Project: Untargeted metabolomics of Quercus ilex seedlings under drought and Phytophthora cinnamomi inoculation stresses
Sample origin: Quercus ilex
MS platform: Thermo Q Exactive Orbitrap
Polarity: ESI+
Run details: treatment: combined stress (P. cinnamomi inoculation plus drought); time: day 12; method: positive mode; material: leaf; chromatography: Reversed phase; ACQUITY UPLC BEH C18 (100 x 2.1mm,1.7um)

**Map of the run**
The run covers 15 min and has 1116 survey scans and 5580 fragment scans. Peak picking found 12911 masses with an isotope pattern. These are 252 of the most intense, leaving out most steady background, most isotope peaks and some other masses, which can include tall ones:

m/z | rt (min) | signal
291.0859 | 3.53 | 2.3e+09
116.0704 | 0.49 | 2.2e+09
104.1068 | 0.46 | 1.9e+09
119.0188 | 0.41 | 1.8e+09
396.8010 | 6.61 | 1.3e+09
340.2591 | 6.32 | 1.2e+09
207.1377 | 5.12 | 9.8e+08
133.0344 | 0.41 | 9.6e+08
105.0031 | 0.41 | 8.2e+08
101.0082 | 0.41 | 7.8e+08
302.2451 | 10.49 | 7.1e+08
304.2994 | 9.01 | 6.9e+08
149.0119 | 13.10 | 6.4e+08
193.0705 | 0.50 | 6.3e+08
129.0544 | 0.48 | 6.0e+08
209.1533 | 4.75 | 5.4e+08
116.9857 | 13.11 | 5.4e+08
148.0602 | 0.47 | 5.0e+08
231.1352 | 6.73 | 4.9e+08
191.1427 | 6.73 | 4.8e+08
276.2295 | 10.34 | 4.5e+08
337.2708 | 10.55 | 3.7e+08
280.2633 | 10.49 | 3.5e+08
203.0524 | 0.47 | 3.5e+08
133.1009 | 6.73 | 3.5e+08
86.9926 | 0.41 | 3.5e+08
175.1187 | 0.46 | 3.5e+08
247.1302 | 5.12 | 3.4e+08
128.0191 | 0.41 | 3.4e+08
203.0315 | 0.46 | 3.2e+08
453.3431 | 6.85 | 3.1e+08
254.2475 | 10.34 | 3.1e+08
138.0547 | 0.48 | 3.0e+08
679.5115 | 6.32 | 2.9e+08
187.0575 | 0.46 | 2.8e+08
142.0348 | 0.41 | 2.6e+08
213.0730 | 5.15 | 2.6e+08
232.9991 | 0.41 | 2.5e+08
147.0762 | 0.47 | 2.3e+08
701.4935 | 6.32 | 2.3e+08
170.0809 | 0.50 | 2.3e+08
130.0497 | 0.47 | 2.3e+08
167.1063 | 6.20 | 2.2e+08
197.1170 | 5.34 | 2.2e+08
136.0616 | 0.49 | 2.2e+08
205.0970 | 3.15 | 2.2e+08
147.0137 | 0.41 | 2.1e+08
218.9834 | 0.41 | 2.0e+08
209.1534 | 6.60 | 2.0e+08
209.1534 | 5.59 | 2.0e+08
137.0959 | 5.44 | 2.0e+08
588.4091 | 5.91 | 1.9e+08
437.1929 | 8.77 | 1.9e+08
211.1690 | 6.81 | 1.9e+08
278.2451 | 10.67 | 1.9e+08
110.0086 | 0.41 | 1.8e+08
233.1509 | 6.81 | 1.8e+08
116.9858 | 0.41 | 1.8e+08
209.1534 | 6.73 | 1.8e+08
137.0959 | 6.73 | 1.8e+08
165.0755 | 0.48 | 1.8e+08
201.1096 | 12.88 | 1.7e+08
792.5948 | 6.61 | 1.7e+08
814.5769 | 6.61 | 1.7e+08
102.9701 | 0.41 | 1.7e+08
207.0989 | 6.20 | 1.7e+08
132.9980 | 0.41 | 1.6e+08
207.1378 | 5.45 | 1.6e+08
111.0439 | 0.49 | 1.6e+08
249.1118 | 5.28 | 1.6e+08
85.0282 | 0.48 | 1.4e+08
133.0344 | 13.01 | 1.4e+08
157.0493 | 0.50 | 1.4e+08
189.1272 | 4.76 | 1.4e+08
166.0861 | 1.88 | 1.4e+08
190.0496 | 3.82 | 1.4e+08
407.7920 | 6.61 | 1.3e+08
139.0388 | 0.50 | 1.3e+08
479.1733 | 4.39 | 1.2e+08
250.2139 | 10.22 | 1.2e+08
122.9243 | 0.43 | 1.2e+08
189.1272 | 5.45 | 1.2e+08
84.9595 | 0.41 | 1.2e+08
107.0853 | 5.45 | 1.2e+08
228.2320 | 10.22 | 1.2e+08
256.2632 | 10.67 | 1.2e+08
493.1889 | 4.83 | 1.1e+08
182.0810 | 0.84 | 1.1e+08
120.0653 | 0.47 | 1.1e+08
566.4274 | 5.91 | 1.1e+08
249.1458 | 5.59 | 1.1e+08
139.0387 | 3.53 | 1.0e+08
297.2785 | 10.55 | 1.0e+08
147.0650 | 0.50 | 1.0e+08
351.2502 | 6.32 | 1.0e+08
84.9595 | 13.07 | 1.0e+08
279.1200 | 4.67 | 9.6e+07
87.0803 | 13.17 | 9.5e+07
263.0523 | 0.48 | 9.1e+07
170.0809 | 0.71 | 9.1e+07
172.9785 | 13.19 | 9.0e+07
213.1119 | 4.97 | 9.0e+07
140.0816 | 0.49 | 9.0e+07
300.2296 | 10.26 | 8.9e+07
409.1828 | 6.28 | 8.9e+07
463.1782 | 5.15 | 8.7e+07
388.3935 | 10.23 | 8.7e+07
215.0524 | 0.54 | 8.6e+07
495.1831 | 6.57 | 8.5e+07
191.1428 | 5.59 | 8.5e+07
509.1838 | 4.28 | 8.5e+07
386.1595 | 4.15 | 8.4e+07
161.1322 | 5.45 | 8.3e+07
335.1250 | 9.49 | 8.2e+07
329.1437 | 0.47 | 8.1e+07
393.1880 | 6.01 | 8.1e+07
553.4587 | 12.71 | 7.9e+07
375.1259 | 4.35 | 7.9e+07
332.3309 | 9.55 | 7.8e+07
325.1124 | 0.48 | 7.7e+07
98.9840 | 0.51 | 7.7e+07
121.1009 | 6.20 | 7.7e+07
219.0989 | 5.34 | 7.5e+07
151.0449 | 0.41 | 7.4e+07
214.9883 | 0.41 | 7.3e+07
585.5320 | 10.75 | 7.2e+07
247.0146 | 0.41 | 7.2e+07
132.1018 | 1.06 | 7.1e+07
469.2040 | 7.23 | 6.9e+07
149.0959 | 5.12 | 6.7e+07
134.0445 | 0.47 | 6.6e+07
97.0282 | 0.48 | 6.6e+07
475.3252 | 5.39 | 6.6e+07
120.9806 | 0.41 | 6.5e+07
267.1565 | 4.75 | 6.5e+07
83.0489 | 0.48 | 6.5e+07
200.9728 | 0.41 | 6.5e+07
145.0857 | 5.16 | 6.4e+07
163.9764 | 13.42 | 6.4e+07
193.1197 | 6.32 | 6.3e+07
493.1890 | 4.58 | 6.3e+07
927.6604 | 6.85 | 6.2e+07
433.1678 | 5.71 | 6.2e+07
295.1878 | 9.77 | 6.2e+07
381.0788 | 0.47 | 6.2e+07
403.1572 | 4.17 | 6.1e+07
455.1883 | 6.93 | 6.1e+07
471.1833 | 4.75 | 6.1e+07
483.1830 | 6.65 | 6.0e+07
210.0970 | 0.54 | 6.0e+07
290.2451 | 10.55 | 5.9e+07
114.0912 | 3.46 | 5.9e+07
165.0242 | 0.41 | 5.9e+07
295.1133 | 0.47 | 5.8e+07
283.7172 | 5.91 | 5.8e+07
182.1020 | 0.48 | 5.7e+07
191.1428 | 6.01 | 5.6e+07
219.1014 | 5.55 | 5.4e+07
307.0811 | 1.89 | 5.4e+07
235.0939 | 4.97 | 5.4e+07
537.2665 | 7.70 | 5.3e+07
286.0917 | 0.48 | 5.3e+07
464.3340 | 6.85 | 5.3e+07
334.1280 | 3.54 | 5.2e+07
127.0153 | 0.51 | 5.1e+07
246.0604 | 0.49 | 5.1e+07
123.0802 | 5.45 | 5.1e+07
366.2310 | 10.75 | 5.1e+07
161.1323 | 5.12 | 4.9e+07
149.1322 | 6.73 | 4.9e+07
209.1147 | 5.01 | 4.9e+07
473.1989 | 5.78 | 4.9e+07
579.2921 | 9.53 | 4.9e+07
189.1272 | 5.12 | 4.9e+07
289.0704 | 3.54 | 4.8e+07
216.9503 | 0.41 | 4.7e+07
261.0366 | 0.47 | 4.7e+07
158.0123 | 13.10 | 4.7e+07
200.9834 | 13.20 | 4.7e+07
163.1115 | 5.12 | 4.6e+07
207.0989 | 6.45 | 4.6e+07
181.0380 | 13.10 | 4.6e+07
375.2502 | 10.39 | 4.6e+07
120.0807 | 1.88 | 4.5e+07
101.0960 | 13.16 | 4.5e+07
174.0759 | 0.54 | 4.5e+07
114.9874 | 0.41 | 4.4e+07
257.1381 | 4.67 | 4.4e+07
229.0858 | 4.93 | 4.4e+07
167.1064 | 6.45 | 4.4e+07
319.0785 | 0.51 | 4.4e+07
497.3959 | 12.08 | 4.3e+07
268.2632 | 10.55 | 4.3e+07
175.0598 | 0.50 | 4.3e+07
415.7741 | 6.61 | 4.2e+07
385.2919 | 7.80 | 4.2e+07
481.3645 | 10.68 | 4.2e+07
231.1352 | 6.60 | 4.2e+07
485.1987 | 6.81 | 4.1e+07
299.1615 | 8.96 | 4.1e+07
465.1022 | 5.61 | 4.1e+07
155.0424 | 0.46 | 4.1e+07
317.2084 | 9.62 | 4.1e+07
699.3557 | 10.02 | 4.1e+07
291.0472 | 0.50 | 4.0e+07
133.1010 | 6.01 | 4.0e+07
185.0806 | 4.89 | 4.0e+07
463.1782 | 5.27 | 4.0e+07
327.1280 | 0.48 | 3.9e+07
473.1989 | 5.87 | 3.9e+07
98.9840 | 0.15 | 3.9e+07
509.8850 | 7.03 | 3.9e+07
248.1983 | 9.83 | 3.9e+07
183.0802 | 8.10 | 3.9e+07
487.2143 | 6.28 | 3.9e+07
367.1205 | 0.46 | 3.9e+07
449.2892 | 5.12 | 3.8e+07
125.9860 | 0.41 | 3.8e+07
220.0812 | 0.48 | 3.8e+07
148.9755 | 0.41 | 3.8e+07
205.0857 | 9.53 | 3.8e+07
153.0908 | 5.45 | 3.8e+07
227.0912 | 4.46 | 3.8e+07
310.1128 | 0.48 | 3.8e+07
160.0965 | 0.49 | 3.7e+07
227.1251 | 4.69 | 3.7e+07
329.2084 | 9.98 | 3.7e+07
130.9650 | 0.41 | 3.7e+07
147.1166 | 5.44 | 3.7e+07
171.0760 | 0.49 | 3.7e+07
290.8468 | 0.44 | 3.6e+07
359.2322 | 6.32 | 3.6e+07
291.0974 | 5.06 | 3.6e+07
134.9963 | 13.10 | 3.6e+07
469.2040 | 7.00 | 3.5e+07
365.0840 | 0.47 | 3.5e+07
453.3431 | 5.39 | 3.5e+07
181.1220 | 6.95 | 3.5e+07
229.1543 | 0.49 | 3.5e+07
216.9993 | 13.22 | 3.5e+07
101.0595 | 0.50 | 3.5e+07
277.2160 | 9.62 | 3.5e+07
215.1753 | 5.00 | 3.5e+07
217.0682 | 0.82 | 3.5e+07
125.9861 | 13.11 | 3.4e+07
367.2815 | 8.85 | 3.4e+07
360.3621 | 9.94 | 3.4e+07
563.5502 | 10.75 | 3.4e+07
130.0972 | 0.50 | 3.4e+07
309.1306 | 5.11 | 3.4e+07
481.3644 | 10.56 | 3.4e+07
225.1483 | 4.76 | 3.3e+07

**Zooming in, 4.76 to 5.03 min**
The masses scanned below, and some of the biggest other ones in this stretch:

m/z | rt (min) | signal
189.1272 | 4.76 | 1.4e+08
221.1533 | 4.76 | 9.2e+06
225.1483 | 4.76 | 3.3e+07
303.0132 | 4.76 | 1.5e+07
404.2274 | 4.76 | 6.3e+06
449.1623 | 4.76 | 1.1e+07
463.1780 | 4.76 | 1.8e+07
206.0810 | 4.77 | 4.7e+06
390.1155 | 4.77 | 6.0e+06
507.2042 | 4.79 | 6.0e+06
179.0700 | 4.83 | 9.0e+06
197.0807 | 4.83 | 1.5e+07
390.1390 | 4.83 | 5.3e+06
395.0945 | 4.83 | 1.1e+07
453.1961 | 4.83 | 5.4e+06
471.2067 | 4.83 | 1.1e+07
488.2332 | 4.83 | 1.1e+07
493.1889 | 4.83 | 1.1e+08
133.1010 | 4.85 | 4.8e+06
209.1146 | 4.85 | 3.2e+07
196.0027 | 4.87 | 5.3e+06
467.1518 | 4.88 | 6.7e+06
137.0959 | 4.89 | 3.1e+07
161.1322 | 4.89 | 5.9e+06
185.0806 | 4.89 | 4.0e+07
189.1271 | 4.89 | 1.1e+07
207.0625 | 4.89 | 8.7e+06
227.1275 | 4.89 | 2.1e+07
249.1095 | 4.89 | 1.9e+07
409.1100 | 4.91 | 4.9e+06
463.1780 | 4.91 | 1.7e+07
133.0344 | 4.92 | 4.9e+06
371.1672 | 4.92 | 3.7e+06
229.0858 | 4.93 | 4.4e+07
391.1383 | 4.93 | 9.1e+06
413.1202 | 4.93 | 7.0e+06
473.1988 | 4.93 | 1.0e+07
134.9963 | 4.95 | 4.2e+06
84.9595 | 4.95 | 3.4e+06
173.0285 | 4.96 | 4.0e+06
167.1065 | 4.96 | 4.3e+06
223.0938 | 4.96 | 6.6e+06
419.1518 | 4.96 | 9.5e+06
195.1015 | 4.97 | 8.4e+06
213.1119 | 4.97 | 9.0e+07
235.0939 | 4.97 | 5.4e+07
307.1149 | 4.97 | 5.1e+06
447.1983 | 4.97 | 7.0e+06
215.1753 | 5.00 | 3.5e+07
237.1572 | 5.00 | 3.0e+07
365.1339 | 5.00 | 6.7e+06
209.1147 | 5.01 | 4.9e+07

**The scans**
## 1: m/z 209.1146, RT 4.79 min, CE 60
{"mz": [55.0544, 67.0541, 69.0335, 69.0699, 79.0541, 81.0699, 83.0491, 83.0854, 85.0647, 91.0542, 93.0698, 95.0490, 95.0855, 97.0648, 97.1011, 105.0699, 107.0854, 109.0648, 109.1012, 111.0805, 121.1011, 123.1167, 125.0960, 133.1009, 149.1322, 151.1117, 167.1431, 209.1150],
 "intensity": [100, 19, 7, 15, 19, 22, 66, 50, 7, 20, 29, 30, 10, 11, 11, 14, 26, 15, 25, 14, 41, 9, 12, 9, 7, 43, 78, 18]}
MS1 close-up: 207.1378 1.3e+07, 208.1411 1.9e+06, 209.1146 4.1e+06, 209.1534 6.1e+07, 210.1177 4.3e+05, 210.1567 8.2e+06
C10H18NaO3+; most likely C10H18O3 as [M+Na]+. No structure assigned. (p = 0.72) The spectrum may be mixed.
Annotated peaks:
  55.0544 C4H7+ (loss of C6H11NaO3)
  67.0541 C5H7+ (loss of C5H11NaO3)
  69.0335 C4H5O+ (loss of C6H13NaO2)
  69.0699 C5H9+ (loss of C5H9NaO3)
  79.0541 C6H7+
  81.0699 C6H9+ (loss of C4H9NaO3)
  83.0491 C5H7O+ (loss of C5H11NaO2)
  83.0854 C6H11+ (loss of C4H7NaO3)
  85.0647 C5H9O+ (loss of C5H9NaO2)
  91.0542 C7H7+
  93.0698 C7H9+
  95.0490 C6H7O+
  95.0855 C7H11+ (loss of C3H7NaO3)
  97.0648 C6H9O+ (loss of C4H9NaO2)
  97.1011 C7H13+ (loss of C3H5NaO3)
  105.0699 C8H9+
  107.0854 C8H11+
  109.0648 C7H9O+
  109.1012 C8H13+ (loss of C2H5NaO3)
  111.0805 C7H11O+ (loss of C3H7NaO2)
  121.1011 C9H13+
  123.1167 C9H15+ (loss of CH3NaO3)
  125.0960 C8H13O+ (loss of C2H5NaO2)
  133.1009 C10H13+
  151.1117 C10H15O+
  209.1150 C10H18NaO3+ (precursor)

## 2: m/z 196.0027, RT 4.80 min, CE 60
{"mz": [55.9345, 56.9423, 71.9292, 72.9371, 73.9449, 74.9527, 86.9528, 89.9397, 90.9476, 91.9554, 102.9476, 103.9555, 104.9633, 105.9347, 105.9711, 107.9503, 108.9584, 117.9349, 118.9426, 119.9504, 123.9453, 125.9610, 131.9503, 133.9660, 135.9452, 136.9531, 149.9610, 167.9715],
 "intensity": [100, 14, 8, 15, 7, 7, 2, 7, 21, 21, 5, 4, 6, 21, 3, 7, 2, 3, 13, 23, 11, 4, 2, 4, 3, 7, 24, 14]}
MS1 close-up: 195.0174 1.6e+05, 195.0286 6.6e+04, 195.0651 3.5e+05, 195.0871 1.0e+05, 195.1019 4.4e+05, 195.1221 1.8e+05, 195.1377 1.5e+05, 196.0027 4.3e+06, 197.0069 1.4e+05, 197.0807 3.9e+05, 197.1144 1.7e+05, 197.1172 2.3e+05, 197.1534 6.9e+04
Likely inorganic or metal-containing ion. (p = 0.80)

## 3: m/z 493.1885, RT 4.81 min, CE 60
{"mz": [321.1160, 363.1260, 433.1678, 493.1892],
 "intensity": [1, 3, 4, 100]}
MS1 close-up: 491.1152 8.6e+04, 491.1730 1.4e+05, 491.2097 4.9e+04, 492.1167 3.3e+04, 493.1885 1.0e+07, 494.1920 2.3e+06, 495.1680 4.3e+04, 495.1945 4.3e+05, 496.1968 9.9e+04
C19H34NaO13+; most likely C19H34O13 as [M+Na]+. No structure assigned. (p = 0.83).
Annotated peaks:
  321.1160 C11H22NaO9+ (loss of C8H12O4)
  363.1260 C13H24NaO10+ (loss of C6H10O3)
  433.1678 C17H30NaO11+ (loss of C2H4O2)
  493.1892 C19H34NaO13+ (precursor)

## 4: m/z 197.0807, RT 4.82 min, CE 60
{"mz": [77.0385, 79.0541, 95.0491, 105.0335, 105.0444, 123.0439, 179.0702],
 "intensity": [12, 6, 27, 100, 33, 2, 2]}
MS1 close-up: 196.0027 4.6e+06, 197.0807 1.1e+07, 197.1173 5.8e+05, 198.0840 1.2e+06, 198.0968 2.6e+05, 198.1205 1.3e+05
[M+H]+ of C10H12O4; best candidate, uncertain: 2,3-dihydroxypropyl benzoate, O=C(OCC(O)CO)c1ccccc1. (p = 0.54). Class: Benzene and substituted derivatives.
Candidates for C10H12O4 [M+H]+, with the chance of each:
  2,3-dihydroxypropyl benzoate, O=C(OCC(O)CO)c1ccccc1: 0.54
  something else: 0.46
Annotated peaks:
  77.0385 C6H5+ (loss of C4H8O4)
  79.0541 C6H7+ (loss of C4H6O4)
  95.0491 C6H7O+ (loss of C4H6O3)
  105.0335 C7H5O+ (loss of C3H8O3)

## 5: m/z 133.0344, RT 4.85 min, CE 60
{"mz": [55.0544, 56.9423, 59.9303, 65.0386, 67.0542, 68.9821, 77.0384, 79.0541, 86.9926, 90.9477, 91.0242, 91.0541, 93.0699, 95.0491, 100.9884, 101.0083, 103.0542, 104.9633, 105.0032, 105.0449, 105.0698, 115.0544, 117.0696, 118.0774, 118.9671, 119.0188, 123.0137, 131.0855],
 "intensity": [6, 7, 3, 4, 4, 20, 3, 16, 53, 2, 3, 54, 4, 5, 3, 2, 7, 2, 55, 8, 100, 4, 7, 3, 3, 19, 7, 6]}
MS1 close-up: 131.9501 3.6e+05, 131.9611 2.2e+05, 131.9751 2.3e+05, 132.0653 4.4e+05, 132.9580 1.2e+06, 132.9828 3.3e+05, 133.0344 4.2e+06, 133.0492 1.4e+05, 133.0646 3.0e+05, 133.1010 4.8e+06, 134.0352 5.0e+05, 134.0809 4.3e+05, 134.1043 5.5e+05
Reads as magnesium adduct ion (MgC3H9O4+). (p = 0.97) The spectrum may be mixed.

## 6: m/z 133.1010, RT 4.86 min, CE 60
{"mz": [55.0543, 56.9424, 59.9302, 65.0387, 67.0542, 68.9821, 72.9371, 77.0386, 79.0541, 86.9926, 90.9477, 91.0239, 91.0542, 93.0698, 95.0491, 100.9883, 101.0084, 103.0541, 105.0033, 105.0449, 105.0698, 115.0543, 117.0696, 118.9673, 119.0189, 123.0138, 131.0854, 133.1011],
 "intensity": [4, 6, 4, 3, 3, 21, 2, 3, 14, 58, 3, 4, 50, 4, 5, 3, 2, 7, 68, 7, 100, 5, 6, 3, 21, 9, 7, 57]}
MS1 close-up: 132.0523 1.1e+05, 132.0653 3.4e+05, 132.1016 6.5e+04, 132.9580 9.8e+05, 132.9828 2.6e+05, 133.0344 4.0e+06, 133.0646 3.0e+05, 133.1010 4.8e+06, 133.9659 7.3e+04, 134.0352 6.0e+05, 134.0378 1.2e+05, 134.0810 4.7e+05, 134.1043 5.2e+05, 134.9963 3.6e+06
Composition C10H13+; not identified further. This scan alone may not settle the call. The spectrum may be mixed.

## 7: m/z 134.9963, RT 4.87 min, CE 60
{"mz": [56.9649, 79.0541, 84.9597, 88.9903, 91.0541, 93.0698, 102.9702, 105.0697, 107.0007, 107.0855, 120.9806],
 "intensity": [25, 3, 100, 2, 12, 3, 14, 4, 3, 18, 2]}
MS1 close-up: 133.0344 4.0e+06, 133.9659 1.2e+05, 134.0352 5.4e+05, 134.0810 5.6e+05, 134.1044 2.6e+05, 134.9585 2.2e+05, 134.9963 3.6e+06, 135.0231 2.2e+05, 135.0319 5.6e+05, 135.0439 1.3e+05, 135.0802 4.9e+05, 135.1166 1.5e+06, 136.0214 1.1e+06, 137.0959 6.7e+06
Reads as calcium adduct ion (CaC2H7O4+). (p = 0.78)

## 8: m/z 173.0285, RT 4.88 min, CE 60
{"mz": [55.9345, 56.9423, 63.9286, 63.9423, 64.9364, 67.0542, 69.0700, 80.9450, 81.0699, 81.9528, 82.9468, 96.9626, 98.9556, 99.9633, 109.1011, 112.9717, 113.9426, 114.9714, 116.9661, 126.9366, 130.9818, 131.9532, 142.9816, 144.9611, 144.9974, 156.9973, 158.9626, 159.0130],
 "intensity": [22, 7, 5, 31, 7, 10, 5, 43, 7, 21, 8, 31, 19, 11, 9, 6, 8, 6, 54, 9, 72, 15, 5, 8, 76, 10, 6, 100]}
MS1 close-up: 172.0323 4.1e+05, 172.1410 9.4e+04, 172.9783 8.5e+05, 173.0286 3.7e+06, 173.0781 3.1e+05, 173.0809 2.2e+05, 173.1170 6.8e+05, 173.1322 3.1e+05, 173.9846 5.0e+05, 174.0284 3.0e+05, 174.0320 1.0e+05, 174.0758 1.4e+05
Likely inorganic or metal-containing ion. (p = 0.80)

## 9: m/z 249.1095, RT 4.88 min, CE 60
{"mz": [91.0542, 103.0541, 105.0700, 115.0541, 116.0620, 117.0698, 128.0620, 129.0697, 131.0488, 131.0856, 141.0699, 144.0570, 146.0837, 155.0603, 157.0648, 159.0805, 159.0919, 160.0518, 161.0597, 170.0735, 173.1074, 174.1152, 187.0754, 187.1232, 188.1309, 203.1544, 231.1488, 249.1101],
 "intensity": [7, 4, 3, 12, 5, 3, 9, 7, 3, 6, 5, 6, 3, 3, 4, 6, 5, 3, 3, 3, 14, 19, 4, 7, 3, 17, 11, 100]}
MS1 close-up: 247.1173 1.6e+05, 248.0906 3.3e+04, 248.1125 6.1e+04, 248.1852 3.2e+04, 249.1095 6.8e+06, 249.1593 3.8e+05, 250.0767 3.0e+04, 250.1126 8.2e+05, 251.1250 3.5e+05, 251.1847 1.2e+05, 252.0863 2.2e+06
Composition C12H18NaO4+; not identified further. This ion alone may not settle the call.

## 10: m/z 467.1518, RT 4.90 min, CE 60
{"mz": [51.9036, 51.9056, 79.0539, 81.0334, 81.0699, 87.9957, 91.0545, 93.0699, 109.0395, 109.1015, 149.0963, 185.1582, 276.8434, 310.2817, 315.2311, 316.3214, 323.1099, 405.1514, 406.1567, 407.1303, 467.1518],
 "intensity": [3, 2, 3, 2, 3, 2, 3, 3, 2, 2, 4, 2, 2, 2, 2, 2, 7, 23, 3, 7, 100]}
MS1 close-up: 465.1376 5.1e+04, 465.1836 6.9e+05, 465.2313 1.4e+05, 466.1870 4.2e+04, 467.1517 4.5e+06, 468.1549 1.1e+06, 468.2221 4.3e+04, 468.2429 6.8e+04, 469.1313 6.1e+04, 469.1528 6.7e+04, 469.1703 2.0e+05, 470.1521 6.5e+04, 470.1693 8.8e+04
Best ion formula, uncertain: C20H28NaO11+. (p = 0.65).
Annotated peaks:
  79.0539 C6H7+
  81.0334 C5H5O+
  81.0699 C6H9+
  91.0545 C7H7+
  93.0699 C7H9+
  109.1015 C8H13+
  149.0963 C10H13O+
  323.1099 C14H20NaO7+ (loss of C6H8O4)
  405.1514 C19H26NaO8+ (loss of CH2O3)
  407.1303 C18H24NaO9+ (loss of C2H4O2)
  467.1518 C20H28NaO11+ (precursor)

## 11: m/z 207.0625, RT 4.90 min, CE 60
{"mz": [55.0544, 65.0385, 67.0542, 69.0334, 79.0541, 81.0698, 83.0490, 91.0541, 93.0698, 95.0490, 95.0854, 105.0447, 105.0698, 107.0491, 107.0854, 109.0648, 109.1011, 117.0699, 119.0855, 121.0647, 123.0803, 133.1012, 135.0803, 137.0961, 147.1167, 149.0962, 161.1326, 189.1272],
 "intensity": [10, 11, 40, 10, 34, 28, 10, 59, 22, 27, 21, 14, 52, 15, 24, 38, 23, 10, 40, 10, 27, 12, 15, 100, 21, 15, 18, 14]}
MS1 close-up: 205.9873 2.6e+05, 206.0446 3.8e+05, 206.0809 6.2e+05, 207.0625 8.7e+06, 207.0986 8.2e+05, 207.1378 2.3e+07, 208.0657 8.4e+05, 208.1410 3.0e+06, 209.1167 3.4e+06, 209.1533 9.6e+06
C9H12NaO4+; most likely C9H12O4 as [M+Na]+. No structure assigned. This ion alone may not settle the call. (p = 0.92) The spectrum may be mixed.
Annotated peaks:
  55.0544 C4H7+ (loss of C5H5NaO4)
  65.0385 C5H5+ (loss of C4H7NaO4)
  67.0542 C5H7+ (loss of C4H5NaO4)
  69.0334 C4H5O+ (loss of C5H7NaO3)
  79.0541 C6H7+ (loss of C3H5NaO4)
  81.0698 C6H9+ (loss of C3H3NaO4)
  83.0490 C5H7O+ (loss of C4H5NaO3)
  91.0541 C7H7+ (loss of C2H5NaO4)
  93.0698 C7H9+ (loss of C2H3NaO4)
  95.0490 C6H7O+ (loss of C3H5NaO3)
  95.0854 C7H11+ (loss of C2HNaO4)
  105.0698 C8H9+ (loss of CH3NaO4)
  107.0491 C7H7O+ (loss of C2H5NaO3)
  109.0648 C7H9O+ (loss of C2H3NaO3)
  121.0647 C8H9O+ (loss of CH3NaO3)
  123.0803 C8H11O+ (loss of CHNaO3)

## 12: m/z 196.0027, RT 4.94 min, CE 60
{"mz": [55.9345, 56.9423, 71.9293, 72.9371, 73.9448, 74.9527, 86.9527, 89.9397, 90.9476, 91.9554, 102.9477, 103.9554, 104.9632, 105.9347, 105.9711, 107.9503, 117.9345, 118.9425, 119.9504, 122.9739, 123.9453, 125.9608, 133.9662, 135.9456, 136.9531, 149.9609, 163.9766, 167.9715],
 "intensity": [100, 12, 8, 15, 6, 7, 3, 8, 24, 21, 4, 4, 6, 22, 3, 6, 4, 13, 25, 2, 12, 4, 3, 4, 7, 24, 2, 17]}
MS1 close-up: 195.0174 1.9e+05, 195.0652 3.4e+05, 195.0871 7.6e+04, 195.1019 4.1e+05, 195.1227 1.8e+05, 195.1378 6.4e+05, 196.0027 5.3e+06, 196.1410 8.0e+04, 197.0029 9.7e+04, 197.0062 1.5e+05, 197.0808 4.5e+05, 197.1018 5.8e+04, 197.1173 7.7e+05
Likely inorganic or metal-containing ion. (p = 0.80)

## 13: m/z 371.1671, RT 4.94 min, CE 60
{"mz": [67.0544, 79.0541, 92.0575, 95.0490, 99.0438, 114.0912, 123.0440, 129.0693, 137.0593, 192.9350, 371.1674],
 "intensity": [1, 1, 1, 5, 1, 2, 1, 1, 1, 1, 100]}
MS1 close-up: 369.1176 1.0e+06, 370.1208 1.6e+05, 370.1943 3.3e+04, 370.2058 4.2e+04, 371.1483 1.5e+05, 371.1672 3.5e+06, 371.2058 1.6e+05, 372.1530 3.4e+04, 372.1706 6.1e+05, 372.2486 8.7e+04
Composition C16H28NaO8+; not identified further. This scan alone may not settle the call. (p = 0.97).
Annotated peaks:
  67.0544 C5H7+
  79.0541 C6H7+
  95.0490 C6H7O+
  99.0438 C5H7O2+
  123.0440 C7H7O2+
  129.0693 C10H9+
  137.0593 C8H9O2+
  371.1674 C16H28NaO8+ (precursor)

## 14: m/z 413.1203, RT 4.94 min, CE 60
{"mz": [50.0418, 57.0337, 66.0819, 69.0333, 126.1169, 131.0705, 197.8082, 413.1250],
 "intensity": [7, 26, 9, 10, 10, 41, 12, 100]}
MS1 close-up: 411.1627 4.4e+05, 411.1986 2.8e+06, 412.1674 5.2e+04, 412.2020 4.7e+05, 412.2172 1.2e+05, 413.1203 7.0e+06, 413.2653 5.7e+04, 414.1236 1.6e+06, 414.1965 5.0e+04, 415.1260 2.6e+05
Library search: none. Candidate ion formulas, none certain: C20H22NaO8+, score 0.10. Low-mass fragments fit 131.0705 C6H11O3+, 69.0333 C4H5O+, 57.0337 C3H5O+.

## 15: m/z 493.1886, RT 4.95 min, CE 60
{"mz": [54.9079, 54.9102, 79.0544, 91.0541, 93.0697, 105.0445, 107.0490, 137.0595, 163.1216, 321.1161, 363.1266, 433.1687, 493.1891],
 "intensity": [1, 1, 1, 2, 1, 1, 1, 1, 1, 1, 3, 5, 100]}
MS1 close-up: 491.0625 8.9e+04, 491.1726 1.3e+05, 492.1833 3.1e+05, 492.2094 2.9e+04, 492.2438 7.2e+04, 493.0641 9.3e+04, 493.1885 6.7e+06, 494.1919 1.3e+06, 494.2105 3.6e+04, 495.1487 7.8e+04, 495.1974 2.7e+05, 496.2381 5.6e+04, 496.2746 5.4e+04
C19H34NaO13+; most likely C19H34O13 as [M+Na]+. No structure assigned. This scan alone may not settle the call. (p = 0.77).
Annotated peaks:
  79.0544 C6H7+
  91.0541 C7H7+
  93.0697 C7H9+
  107.0490 C7H7O+
  137.0595 C8H9O2+
  321.1161 C11H22NaO9+ (loss of C8H12O4)
  363.1266 C13H24NaO10+ (loss of C6H10O3)
  433.1687 C17H30NaO11+ (loss of C2H4O2)
  493.1891 C19H34NaO13+ (precursor)

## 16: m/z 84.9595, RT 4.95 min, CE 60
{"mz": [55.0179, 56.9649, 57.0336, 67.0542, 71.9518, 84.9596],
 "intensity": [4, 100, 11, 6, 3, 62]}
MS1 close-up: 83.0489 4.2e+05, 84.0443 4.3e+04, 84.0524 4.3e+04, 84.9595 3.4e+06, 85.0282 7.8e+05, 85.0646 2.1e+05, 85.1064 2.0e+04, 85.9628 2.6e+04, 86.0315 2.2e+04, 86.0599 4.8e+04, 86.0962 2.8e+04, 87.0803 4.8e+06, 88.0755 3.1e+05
Likely inorganic or metal-containing ion. (p = 0.80)

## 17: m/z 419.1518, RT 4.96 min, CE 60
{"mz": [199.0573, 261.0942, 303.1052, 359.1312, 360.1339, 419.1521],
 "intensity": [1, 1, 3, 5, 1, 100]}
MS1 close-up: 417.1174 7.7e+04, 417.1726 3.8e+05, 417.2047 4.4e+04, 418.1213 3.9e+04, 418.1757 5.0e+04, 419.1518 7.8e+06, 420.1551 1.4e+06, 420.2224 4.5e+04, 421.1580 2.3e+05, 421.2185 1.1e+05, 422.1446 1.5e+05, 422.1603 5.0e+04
C16H28NaO11+; most likely C16H28O11 as [M+Na]+. No structure assigned. (p = 0.85).
Annotated peaks:
  199.0573 C7H12NaO5+
  261.0942 C9H18NaO7+ (loss of C7H10O4)
  303.1052 C11H20NaO8+ (loss of C5H8O3)
  359.1312 C14H24NaO9+ (loss of C2H4O2)
  419.1521 C16H28NaO11+ (precursor)

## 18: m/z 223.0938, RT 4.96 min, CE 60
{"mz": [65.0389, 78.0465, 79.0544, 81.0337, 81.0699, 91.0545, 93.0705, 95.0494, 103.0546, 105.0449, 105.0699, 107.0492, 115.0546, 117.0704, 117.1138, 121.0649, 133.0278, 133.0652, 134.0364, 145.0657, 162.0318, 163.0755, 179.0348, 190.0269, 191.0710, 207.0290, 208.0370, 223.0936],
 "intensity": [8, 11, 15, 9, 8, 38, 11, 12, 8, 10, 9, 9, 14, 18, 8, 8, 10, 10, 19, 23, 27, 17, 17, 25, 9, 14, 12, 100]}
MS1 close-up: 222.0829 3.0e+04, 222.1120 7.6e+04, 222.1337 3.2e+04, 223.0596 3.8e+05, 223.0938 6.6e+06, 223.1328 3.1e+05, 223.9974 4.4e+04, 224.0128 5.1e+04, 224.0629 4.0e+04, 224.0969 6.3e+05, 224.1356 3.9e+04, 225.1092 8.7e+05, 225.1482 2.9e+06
C10H16NaO4+; most likely C10H16O4 as [M+Na]+. No structure assigned. (p = 0.81).
Annotated peaks:
  65.0389 C5H5+ (loss of C5H11NaO4)
  78.0465 C6H6+•
  79.0544 C6H7+ (loss of C4H9NaO4)
  81.0337 C5H5O+ (loss of C5H11NaO3)
  81.0699 C6H9+ (loss of C4H7NaO4)
  91.0545 C7H7+
  93.0705 C7H9+ (loss of C3H7NaO4)
  95.0494 C6H7O+ (loss of C4H9NaO3)
  103.0546 C8H7+
  105.0699 C8H9+
  107.0492 C7H7O+
  115.0546 C9H7+
  117.0704 C9H9+
  121.0649 C8H9O+
  133.0652 C9H9O+
  163.0755 C10H11O2+
  223.0936 C10H16NaO4+ (precursor)

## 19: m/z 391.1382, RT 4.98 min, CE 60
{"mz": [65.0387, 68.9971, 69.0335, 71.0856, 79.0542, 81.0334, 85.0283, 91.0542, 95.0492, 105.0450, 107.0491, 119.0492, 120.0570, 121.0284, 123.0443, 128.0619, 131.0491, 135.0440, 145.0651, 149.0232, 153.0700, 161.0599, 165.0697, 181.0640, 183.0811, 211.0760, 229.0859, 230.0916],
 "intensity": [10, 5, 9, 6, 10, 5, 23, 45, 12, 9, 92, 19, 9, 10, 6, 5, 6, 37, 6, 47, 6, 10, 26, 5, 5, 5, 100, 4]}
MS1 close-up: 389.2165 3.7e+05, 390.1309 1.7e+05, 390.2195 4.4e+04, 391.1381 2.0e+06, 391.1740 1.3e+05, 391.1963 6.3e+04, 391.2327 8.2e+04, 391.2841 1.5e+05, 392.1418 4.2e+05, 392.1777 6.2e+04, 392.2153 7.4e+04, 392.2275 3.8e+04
[M+H]+ of C20H22O8. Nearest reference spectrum Piceid, OCC1OC(Oc2cc(O)cc(C=Cc3ccc(O)cc3)c2)C(O)C(O)C1O; the fit is partial, so an isomer is as likely. Alternative with the same formula: E-Resveratroloside (OCC1OC(Oc2ccc(C=Cc3cc(O)cc(O)c3)cc2)C(O)C(O)C1O).
Annotated peaks:
  69.0335 C4H5O+
  81.0334 C5H5O+
  85.0283 C4H5O2+
  91.0542 C7H7+
  107.0491 C7H7O+
  119.0492 C8H7O+
  123.0443 C7H7O2+
  135.0440 C8H7O2+
  145.0651 C10H9O+
  165.0697 C13H9+
  183.0811 C13H11O+
  211.0760 C14H11O2+ (loss of C6H12O6)
  229.0859 C14H13O3+ (loss of C6H10O5)

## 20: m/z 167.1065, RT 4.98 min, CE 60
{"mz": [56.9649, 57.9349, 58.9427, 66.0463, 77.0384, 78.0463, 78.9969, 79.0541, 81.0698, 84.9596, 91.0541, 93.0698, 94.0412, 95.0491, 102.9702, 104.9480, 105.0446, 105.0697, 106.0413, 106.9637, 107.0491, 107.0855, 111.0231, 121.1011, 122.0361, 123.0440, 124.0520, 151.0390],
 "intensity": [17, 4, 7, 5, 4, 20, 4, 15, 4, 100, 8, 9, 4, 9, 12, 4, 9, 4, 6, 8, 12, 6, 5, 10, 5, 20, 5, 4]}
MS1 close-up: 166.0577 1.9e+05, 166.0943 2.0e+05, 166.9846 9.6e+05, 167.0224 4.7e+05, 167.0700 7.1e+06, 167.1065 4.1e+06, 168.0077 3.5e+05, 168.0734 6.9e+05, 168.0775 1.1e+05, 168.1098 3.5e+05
Best ion formula, uncertain: C10H15O2+. Some main peaks are unassigned, so the spectrum may be mixed. The spectrum may be mixed.

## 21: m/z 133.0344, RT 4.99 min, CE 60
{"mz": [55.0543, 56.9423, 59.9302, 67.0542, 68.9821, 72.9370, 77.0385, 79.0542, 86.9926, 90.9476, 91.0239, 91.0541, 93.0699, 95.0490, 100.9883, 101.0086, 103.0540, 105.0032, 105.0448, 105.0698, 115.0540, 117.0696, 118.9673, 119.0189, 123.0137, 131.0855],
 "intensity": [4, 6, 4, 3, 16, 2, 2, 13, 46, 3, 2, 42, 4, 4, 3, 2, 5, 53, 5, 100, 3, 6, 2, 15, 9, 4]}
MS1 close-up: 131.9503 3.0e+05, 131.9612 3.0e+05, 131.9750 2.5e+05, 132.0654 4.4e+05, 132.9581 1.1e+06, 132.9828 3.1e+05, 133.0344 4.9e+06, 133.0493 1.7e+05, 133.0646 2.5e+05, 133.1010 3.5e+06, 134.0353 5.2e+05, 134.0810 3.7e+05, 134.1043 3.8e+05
Reads as magnesium adduct ion (MgC3H9O4+). This scan alone may not settle the call. (p = 0.95) The spectrum may be mixed.

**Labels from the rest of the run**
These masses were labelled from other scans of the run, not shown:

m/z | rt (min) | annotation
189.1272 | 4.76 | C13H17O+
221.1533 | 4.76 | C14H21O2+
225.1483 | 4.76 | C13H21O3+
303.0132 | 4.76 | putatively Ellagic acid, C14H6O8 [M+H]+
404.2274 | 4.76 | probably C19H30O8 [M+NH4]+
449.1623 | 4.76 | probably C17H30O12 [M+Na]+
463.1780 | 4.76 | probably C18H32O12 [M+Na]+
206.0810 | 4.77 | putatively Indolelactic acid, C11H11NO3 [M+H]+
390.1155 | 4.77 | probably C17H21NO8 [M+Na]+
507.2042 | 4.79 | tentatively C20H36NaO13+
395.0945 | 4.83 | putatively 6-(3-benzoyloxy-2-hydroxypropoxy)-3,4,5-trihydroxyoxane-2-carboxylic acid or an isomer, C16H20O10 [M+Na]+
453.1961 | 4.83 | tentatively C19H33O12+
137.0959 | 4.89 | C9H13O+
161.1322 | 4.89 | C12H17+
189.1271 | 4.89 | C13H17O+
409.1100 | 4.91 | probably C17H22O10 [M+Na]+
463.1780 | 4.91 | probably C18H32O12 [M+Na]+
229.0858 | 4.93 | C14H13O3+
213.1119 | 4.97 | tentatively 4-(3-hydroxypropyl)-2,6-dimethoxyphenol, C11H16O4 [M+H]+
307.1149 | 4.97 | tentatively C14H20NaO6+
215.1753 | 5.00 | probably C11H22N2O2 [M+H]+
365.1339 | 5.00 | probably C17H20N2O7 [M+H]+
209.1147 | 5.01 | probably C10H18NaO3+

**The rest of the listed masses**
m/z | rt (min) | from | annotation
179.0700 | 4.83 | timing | probably [M+H-H2O]+ of the molecule that gives 197.0807 (tentatively 2,3-dihydroxypropyl benzoate)
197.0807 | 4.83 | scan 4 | tentatively 2,3-dihydroxypropyl benzoate, C10H12O4 [M+H]+
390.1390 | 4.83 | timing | probably [M+NH4]+ of the molecule that gives 395.0945 (C16H20O10)
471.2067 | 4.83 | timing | probably [M+H]+ of the molecule that gives 493.1889 (C19H34O13)
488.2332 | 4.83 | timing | probably [M+NH4]+ of the molecule that gives 493.1889 (C19H34O13)
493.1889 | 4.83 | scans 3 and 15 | probably C19H34O13 [M+Na]+
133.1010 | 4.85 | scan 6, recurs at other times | probably C10H13+ (the spectrum may be mixed) (perhaps background, or a peak's tail)
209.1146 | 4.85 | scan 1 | probably C10H18O3 [M+Na]+ (the spectrum may be mixed)
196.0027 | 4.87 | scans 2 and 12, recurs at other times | probably an inorganic or metal-containing ion (perhaps background, or a peak's tail)
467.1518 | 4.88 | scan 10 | tentatively C20H28NaO11+
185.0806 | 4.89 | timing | probably [M+H]+ of the molecule that gives 207.0625 (C9H12O4)
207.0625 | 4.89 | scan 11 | probably C9H12O4 [M+Na]+ (the spectrum may be mixed)
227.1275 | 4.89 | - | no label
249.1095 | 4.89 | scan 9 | probably C12H18NaO4+
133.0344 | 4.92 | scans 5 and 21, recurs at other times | probably a magnesium adduct ion (perhaps background, or a peak's tail)
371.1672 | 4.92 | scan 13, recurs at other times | probably C16H28NaO8+ (perhaps background, or a peak's tail)
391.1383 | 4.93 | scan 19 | tentatively Piceid or an isomer, C20H22O8 [M+H]+
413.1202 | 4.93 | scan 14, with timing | probably [M+Na]+ of the molecule that gives 391.1383 (tentatively Piceid or an isomer)
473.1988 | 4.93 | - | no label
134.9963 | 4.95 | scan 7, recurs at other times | probably a calcium adduct ion (perhaps background, or a peak's tail)
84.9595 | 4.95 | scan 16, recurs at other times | probably an inorganic or metal-containing ion (perhaps background, or a peak's tail)
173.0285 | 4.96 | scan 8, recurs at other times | probably an inorganic or metal-containing ion (perhaps background, or a peak's tail)
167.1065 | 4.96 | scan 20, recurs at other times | tentatively C10H15O2+ (the spectrum may be mixed) (perhaps background, or a peak's tail)
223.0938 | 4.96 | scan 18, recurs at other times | probably C10H16O4 [M+Na]+ (perhaps background, or a peak's tail)
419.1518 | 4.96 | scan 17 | probably C16H28O11 [M+Na]+
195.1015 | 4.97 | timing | probably [M+H-H2O]+ of the molecule that gives 213.1119 (tentatively 4-(3-hydroxypropyl)-2,6-dimethoxyphenol)
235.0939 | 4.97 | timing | probably [M+Na]+ of the molecule that gives 213.1119 (tentatively 4-(3-hydroxypropyl)-2,6-dimethoxyphenol)
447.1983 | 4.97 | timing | probably [2M+Na]+ of the molecule that gives 213.1119 (tentatively 4-(3-hydroxypropyl)-2,6-dimethoxyphenol)
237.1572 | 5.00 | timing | probably [M+Na]+ of the molecule that gives 215.1753 (C11H22N2O2)

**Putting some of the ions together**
- At 4.83 min, 2 masses probably come from one molecule, putatively 6-(3-benzoyloxy-2-hydroxypropoxy)-3,4,5-trihydroxyoxane-2-carboxylic acid or an isomer (C16H20O10): 395.0945 [M+Na]+ and 390.1390 [M+NH4]+.
- At 4.83 min, 2 masses probably come from one molecule, tentatively 2,3-dihydroxypropyl benzoate (C10H12O4): 197.0807 [M+H]+ and 179.0700 [M+H-H2O]+.
- At 4.83 min, 3 masses probably come from one molecule, C19H34O13: 493.1889 [M+Na]+, 471.2067 [M+H]+ and 488.2332 [M+NH4]+.
- At 4.89 min, 2 masses probably come from one molecule, C9H12O4: 207.0625 [M+Na]+ and 185.0806 [M+H]+.
- At 4.93 min, 2 masses probably come from one molecule, tentatively Piceid or an isomer (C20H22O8): 391.1383 [M+H]+ and 413.1202 [M+Na]+.
- At 4.97 min, 4 masses probably come from one molecule, tentatively 4-(3-hydroxypropyl)-2,6-dimethoxyphenol (C11H16O4): 213.1119 [M+H]+, 235.0939 [M+Na]+, 195.1015 [M+H-H2O]+ and 447.1983 [2M+Na]+.
- At 5.00 min, 2 masses probably come from one molecule, C11H22N2O2: 215.1753 [M+H]+ and 237.1572 [M+Na]+.